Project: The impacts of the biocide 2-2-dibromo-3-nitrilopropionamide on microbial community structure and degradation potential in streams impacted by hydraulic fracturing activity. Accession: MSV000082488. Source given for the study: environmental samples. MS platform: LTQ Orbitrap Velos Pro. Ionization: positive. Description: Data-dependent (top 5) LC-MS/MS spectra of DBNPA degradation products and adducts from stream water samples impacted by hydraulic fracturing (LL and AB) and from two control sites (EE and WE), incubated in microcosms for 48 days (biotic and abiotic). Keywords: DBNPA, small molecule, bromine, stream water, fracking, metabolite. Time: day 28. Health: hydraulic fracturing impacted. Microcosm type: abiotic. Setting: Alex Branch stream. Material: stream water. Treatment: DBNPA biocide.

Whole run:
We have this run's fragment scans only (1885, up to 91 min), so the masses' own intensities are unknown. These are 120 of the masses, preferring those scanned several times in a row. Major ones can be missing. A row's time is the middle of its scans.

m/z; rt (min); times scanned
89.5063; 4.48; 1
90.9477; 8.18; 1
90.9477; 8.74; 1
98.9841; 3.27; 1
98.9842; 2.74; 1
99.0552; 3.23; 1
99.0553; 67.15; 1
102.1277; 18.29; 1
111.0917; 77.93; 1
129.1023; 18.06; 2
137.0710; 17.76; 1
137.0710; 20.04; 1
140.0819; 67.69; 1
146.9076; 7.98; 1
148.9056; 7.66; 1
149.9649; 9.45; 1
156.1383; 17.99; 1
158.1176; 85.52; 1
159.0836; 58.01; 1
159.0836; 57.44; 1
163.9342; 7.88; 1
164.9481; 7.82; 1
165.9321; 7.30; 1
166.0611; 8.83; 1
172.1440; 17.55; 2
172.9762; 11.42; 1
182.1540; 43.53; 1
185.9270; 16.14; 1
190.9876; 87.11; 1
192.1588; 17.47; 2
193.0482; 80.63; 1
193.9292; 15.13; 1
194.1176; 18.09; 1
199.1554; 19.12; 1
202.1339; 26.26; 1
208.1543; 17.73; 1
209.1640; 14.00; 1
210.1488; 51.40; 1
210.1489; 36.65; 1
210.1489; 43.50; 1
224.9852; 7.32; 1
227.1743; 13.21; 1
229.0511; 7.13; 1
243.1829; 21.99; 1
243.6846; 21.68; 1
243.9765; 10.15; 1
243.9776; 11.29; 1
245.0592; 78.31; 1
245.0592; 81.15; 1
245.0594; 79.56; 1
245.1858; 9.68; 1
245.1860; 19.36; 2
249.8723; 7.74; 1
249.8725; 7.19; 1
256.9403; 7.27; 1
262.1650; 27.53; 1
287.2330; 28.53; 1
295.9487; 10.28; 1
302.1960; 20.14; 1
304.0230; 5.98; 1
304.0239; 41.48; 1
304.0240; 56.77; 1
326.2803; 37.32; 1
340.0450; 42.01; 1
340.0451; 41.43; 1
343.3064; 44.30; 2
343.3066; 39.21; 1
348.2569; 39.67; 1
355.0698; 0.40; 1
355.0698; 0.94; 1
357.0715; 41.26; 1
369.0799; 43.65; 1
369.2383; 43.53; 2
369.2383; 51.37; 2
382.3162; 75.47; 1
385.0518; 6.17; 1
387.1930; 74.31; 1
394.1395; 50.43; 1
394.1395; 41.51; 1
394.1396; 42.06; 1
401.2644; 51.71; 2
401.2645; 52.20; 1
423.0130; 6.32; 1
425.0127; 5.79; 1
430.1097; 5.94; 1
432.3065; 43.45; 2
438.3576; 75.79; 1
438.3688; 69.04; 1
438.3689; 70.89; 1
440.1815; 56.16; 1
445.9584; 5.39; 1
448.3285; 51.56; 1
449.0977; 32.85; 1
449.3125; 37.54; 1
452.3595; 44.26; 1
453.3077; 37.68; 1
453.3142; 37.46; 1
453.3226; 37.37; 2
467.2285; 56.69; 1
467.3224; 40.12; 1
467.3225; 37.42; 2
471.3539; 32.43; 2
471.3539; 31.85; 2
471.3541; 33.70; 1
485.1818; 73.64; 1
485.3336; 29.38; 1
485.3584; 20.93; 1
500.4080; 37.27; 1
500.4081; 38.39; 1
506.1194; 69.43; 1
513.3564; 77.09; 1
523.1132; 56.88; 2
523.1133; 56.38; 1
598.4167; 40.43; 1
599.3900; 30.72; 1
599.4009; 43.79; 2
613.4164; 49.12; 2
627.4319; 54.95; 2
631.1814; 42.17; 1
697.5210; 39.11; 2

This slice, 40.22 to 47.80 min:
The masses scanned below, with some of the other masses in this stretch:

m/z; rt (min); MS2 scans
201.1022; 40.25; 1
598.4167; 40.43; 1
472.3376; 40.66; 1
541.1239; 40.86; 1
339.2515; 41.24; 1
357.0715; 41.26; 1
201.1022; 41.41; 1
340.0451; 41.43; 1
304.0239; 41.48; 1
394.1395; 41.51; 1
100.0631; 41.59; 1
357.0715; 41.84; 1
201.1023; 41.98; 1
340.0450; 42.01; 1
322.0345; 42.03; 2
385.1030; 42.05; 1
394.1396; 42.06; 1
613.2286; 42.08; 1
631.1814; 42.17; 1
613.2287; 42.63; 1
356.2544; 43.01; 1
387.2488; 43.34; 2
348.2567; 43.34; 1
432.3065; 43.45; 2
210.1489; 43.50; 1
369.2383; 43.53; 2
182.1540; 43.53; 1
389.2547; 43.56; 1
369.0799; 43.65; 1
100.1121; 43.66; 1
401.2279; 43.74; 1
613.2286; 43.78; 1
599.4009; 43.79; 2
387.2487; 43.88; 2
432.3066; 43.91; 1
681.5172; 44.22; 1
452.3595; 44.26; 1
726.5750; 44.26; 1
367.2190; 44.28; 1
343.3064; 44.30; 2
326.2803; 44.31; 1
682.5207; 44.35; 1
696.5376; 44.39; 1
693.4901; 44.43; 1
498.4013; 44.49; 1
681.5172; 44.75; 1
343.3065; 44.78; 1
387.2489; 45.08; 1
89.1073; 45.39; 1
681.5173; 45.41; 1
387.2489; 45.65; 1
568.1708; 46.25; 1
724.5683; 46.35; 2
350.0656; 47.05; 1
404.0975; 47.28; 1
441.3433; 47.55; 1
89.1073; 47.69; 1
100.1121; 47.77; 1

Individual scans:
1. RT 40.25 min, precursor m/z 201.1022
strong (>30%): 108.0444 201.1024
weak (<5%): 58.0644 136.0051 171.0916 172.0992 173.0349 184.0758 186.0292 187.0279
C12H12N2O, seen as [M+H]+; assigned to 4,4`-Oxydianiline, Nc1ccc(Oc2ccc(N)cc2)cc1. (p = 0.92).
Chance of each structure for C12H12N2O [M+H]+:
  4,4`-Oxydianiline, Nc1ccc(Oc2ccc(N)cc2)cc1 (0.92)
  something else (0.08)
Assigned peaks:
  201.1024: C12H13N2O+ precursor
  184.0758: C12H10NO+ (NH3 lost)
  171.0916: C11H11N2+ (CH2O lost)
  108.0444: C6H6NO+ (piece *Oc1ccc(N)cc1)

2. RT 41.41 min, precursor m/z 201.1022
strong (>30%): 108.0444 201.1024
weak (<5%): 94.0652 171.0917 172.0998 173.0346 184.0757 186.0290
C12H12N2O, seen as [M+H]+; assigned to 4,4`-Oxydianiline, Nc1ccc(Oc2ccc(N)cc2)cc1. (p = 0.93).
Chance of each structure for C12H12N2O [M+H]+:
  4,4`-Oxydianiline, Nc1ccc(Oc2ccc(N)cc2)cc1 (0.93)
  something else (0.07)
Assigned peaks:
  201.1024: C12H13N2O+ precursor
  184.0757: C12H10NO+ (NH3 lost)
  171.0917: C11H11N2+ (CH2O lost)
  108.0444: C6H6NO+ (piece *Oc1ccc(N)cc1)

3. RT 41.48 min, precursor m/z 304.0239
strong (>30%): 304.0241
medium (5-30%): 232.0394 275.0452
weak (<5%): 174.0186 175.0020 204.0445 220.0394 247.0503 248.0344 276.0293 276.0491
Likely metal adduct ion. (p = 0.57)

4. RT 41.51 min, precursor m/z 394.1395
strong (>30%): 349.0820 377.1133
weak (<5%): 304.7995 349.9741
C21H20N3O5+; most likely C21H19N3O5 as [M+H]+. No structure assigned. (p = 0.72).
Assigned peaks:
  377.1133: C21H17N2O5+ (NH3 lost)
  349.0820: C19H13N2O5+ (C2H7N lost)

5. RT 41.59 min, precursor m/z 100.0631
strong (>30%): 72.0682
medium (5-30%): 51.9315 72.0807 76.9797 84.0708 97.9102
Mass differences fit CO to 72.0682.

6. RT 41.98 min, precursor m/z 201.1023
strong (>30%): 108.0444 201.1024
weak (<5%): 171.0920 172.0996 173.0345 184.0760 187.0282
C12H12N2O, seen as [M+H]+; assigned to 4,4`-Oxydianiline, Nc1ccc(Oc2ccc(N)cc2)cc1. (p = 0.93).
Chance of each structure for C12H12N2O [M+H]+:
  4,4`-Oxydianiline, Nc1ccc(Oc2ccc(N)cc2)cc1 (0.93)
  something else (0.07)
Assigned peaks:
  201.1024: C12H13N2O+ precursor
  184.0760: C12H10NO+ (NH3 lost)
  108.0444: C6H6NO+ (piece *Oc1ccc(N)cc1)

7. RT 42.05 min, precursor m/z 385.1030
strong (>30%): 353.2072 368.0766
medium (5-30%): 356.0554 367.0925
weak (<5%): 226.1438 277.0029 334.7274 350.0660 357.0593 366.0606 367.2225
Mass differences fit NH3 to 368.0766, H2O to 367.0925.

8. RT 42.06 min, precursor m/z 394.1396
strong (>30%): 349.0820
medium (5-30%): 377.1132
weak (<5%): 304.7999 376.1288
C21H20N3O5+; most likely C21H19N3O5 as [M+H]+. No structure assigned. (p = 0.72).
Assigned peaks:
  377.1132: C21H17N2O5+ (NH3 lost)
  349.0820: C19H13N2O5+ (C2H7N lost)

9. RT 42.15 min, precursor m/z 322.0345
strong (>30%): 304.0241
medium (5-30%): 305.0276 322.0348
Ranked ion formulas (unconfirmed): C9H12N3O8S+ 0.19. Mass differences fit H2O to 304.0241.

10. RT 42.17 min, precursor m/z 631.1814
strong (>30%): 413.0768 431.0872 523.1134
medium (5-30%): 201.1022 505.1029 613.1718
Ranked ion formulas (unconfirmed): C22H35N2O19+ 0.43. Mass differences fit H2O to 613.1718.

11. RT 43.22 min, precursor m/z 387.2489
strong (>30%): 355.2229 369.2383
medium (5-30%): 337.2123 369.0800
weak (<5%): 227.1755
C19H35N2O6+; most likely C19H34N2O6 as [M+H]+. No structure assigned. (p = 0.99).
Chance of each structure for C19H34N2O6 [M+H]+:
  COC(=O)CCCCC(=O)NCCCCCCNC(=O)CCCCC(=O)O (in silico) (0.14)
  something else (0.86)
Assigned peaks:
  369.2383: C19H33N2O5+ (H2O lost)
  355.2229: C18H31N2O5+ (CH4O lost)
  337.2123: C18H29N2O4+

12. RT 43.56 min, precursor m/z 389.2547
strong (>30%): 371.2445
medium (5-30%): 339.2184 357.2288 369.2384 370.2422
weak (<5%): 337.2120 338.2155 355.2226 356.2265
Ranked ion formulas (unconfirmed): C20H37O7+ 0.73; C21H33N4O3+ 0.23. If right, neutral C20H36O7, [M+H]+. If C20H37O7+: peaks explained: 371.2445 C20H35O6+, 357.2288 C19H33O6+, 339.2184 C19H31O5+. Mass differences fit H2O to 371.2445, CH4O to 357.2288.

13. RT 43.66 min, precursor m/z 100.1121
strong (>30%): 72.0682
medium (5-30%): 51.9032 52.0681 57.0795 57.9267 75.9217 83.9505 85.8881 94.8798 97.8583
Ion formula probably C6H14N+. Much of the strong signal is not assigned to this ion.

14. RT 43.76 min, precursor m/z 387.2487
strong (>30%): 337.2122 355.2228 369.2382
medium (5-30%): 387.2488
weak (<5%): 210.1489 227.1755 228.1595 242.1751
C19H35N2O6+; most likely C19H34N2O6 as [M+H]+. No structure assigned. (p = 0.99).
Chance of each structure for C19H34N2O6 [M+H]+:
  COC(=O)CCCCC(=O)NCCCCCCNC(=O)CCCCC(=O)O (in silico) (0.14)
  something else (0.86)
Assigned peaks:
  387.2488: C19H35N2O6+ precursor
  369.2382: C19H33N2O5+ (H2O lost)
  355.2228: C18H31N2O5+ (CH4O lost)
  337.2122: C18H29N2O4+
  227.1755: C12H23N2O2+ (C7H12O4 lost)

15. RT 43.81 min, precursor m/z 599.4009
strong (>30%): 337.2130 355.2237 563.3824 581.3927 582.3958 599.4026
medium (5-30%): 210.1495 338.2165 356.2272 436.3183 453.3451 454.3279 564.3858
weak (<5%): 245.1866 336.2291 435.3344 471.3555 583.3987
C30H55N4O8+; most likely C30H54N4O8 as [M+H]+. No structure assigned. (p = 0.98).
Chance of each structure for C30H54N4O8 [M+H]+:
  O=C(O)CCCCC(=O)NCCCCCCNC(=O)CCCCC(=O)NCCCCCCNC(=O)CCCCC(=O)O (in silico) (0.13)
  O=C(O)CCCCCNC(=O)CCCCCNC(=O)CCCCCNC(=O)CCCCCNC(=O)CCCCC(=O)O (0.05)
  O=C(O)CCCCCNC(=O)CCCCCNC(=O)CCCCC(=O)NCCCCCC(=O)NCCCCCC(=O)O (0.03)
  something else (0.79)
Assigned peaks:
  599.4026: C30H55N4O8+ precursor
  581.3927: C30H53N4O7+ (H2O lost)
  563.3824: C30H51N4O6+ (2 H2O lost)
  454.3279: C24H44N3O5+ (C6H11NO3 lost)
  453.3451: C24H45N4O4+ (C6H10O4 lost)
  355.2237: C18H31N2O5+
  337.2130: C18H29N2O4+
  245.1866: C12H25N2O3+
  210.1495: C12H20NO2+

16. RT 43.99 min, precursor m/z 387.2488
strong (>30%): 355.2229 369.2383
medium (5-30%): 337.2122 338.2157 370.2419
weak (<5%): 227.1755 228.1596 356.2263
C19H35N2O6+; most likely C19H34N2O6 as [M+H]+. No structure assigned. (p = 0.99).
Chance of each structure for C19H34N2O6 [M+H]+:
  COC(=O)CCCCC(=O)NCCCCCCNC(=O)CCCCC(=O)O (in silico) (0.14)
  something else (0.86)
Assigned peaks:
  369.2383: C19H33N2O5+ (H2O lost)
  355.2229: C18H31N2O5+ (CH4O lost)
  337.2122: C18H29N2O4+

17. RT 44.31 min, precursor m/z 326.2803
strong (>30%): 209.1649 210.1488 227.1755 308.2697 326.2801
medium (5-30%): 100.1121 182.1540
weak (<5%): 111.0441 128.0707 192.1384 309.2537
The ion is C18H36N3O2+. (p = 0.99).
Chance of each structure for C18H35N3O2 [M+H]+:
  O=C1CCCCC(=O)NCCCCCCNCCCCCCN1 (in silico) (0.14)
  something else (0.86)
Assigned peaks:
  326.2801: C18H36N3O2+ precursor
  309.2537: C18H33N2O2+ (NH3 lost)
  308.2697: C18H34N3O+ (H2O lost)
  227.1755: C12H23N2O2+ (C6H13N lost)
  210.1488: C12H20NO2+ (C6H16N2 lost)
  209.1649: C12H21N2O+ (C6H15NO lost)
  182.1540: C11H20NO+ (C7H16N2O lost)
  100.1121: C6H14N+

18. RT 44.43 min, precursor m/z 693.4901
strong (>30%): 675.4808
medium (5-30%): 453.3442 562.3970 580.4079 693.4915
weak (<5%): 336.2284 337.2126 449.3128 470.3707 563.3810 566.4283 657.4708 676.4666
Ion formula probably C36H65N6O7+. (p = 0.55).
Assigned peaks:
  693.4915: C36H65N6O7+ precursor
  675.4808: C36H63N6O6+ (H2O lost)
  657.4708: C36H61N6O5+ (2 H2O lost)
  453.3442: C24H45N4O4+

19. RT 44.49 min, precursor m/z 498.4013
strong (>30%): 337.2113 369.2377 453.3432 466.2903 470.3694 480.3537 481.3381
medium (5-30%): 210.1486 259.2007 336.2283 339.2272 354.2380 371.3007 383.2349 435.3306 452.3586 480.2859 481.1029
Mass differences fit C2H4 to 470.3694, C2H7N to 453.3432, C2H6O to 452.3586.

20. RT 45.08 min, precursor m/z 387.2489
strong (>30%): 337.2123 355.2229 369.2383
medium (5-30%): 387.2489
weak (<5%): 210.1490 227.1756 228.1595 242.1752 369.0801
C19H35N2O6+; most likely C19H34N2O6 as [M+H]+. No structure assigned. (p = 0.99).
Chance of each structure for C19H34N2O6 [M+H]+:
  COC(=O)CCCCC(=O)NCCCCCCNC(=O)CCCCC(=O)O (in silico) (0.14)
  something else (0.86)
Assigned peaks:
  387.2489: C19H35N2O6+ precursor
  369.2383: C19H33N2O5+ (H2O lost)
  355.2229: C18H31N2O5+ (CH4O lost)
  337.2123: C18H29N2O4+

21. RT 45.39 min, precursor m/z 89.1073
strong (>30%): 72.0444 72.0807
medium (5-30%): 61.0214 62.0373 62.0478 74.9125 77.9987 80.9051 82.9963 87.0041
Tentatively Putrescine, NCCCCN (C4H12N2, [M+H]+). (p = 0.59). Likely class: Organonitrogen compounds.
Chance of each structure for C4H12N2 [M+H]+:
  Putrescine, NCCCCN (0.59)
  something else (0.41)
Assigned peaks:
  72.0807: C4H10N+ (NH3 lost)

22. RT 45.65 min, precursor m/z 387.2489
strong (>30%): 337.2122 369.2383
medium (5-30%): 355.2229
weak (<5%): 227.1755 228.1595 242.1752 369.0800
C19H35N2O6+; most likely C19H34N2O6 as [M+H]+. No structure assigned. (p = 0.99).
Chance of each structure for C19H34N2O6 [M+H]+:
  COC(=O)CCCCC(=O)NCCCCCCNC(=O)CCCCC(=O)O (in silico) (0.14)
  something else (0.86)
Assigned peaks:
  369.2383: C19H33N2O5+ (H2O lost)
  355.2229: C18H31N2O5+ (CH4O lost)
  337.2122: C18H29N2O4+

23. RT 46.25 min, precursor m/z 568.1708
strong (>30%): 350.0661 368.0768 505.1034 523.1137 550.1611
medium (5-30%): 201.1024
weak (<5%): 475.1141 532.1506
Ranked ion formulas (unconfirmed): C31H26N3O8+ 0.25. Mass differences fit H2O to 550.1611, C2H7N to 523.1137.

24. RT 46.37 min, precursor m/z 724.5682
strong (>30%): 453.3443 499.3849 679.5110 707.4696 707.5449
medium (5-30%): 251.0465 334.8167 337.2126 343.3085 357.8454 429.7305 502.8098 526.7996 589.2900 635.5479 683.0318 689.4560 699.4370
Ranked ion formulas (unconfirmed): C40H79NNaO8+ 0.14. Mass differences fit NH3 to 707.5449, C2H7N to 679.5110.

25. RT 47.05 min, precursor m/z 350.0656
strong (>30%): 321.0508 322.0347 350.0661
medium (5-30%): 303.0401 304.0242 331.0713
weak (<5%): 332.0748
Mass differences fit C2H4 to 322.0347, C2H6O to 304.0242.

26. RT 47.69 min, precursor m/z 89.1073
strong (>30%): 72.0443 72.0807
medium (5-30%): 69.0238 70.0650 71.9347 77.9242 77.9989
Tentatively Putrescine, NCCCCN (C4H12N2, [M+H]+). (p = 0.59). Likely class: Organonitrogen compounds.
Chance of each structure for C4H12N2 [M+H]+:
  Putrescine, NCCCCN (0.59)
  something else (0.41)
Assigned peaks:
  72.0807: C4H10N+ (NH3 lost)

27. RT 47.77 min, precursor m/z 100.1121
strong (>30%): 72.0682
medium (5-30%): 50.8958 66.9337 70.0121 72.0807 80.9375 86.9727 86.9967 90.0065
Ion formula probably C6H14N+. Another ion of the same compound would help confirm this. Much of the strong signal is not assigned to this ion.

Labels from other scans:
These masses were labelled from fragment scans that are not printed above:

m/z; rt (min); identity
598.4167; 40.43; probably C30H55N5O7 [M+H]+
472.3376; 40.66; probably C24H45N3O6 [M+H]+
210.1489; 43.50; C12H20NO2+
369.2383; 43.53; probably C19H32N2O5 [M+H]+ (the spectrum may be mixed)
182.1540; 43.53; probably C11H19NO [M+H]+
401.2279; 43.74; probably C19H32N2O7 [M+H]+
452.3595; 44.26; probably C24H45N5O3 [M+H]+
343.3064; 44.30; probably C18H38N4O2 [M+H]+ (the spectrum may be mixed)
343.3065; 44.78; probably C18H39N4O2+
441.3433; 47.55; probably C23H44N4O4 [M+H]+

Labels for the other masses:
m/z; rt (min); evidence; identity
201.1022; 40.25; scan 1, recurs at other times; 4,4`-Oxydianiline, C12H12N2O [M+H]+, usually a lab contaminant (perhaps background, or a peak's tail)
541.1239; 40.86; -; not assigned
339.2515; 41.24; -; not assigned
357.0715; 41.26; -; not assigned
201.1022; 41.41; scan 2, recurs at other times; 4,4`-Oxydianiline, C12H12N2O [M+H]+, usually a lab contaminant (perhaps background, or a peak's tail)
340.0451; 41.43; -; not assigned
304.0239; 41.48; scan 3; probably a metal adduct ion
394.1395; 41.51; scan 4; probably C21H19N3O5 [M+H]+
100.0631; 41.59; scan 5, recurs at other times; not assigned (perhaps background, or a peak's tail)
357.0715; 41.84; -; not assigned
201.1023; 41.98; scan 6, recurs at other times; 4,4`-Oxydianiline, C12H12N2O [M+H]+, usually a lab contaminant (perhaps background, or a peak's tail)
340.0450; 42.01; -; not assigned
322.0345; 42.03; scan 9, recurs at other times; not assigned (perhaps background, or a peak's tail)
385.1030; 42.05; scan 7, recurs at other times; not assigned (perhaps background, or a peak's tail)
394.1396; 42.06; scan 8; probably C21H19N3O5 [M+H]+
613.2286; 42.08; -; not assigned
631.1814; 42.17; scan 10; not assigned
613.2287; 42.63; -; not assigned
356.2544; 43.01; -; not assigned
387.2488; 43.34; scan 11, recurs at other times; probably C19H34N2O6 [M+H]+ (perhaps background, or a peak's tail)
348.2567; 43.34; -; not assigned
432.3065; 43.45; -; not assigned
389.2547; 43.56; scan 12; not assigned
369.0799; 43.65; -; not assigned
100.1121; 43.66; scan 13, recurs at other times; tentatively C6H14N+ (the spectrum may be mixed) (perhaps background, or a peak's tail)
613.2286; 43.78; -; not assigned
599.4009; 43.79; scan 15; probably C30H54N4O8 [M+H]+
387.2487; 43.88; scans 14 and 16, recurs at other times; probably C19H34N2O6 [M+H]+ (perhaps background, or a peak's tail)
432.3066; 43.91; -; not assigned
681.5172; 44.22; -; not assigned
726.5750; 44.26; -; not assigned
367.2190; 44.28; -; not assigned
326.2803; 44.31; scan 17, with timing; probably [M+H-NH3]+ of the molecule that gives 343.3064 (C18H38N4O2)
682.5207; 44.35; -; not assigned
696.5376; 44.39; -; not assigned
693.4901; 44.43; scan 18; tentatively C36H65N6O7+
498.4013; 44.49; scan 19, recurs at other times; not assigned (perhaps background, or a peak's tail)
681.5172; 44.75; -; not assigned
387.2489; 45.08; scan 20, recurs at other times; probably C19H34N2O6 [M+H]+ (perhaps background, or a peak's tail)
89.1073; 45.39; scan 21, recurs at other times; tentatively Putrescine, C4H12N2 [M+H]+ (perhaps background, or a peak's tail)
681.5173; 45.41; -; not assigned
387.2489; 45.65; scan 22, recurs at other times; probably C19H34N2O6 [M+H]+ (perhaps background, or a peak's tail)
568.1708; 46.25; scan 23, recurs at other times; not assigned (perhaps background, or a peak's tail)
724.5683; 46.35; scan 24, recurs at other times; not assigned (perhaps background, or a peak's tail)
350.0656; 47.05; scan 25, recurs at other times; not assigned (perhaps background, or a peak's tail)
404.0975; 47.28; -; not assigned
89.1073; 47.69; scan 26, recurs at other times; tentatively Putrescine, C4H12N2 [M+H]+ (perhaps background, or a peak's tail)
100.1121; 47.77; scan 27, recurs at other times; tentatively C6H14N+ (the spectrum may be mixed) (perhaps background, or a peak's tail)

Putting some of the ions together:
- At 44.30 min, 2 masses probably come from one molecule, C18H38N4O2: 343.3064 [M+H]+ and 326.2803 [M+H-NH3]+.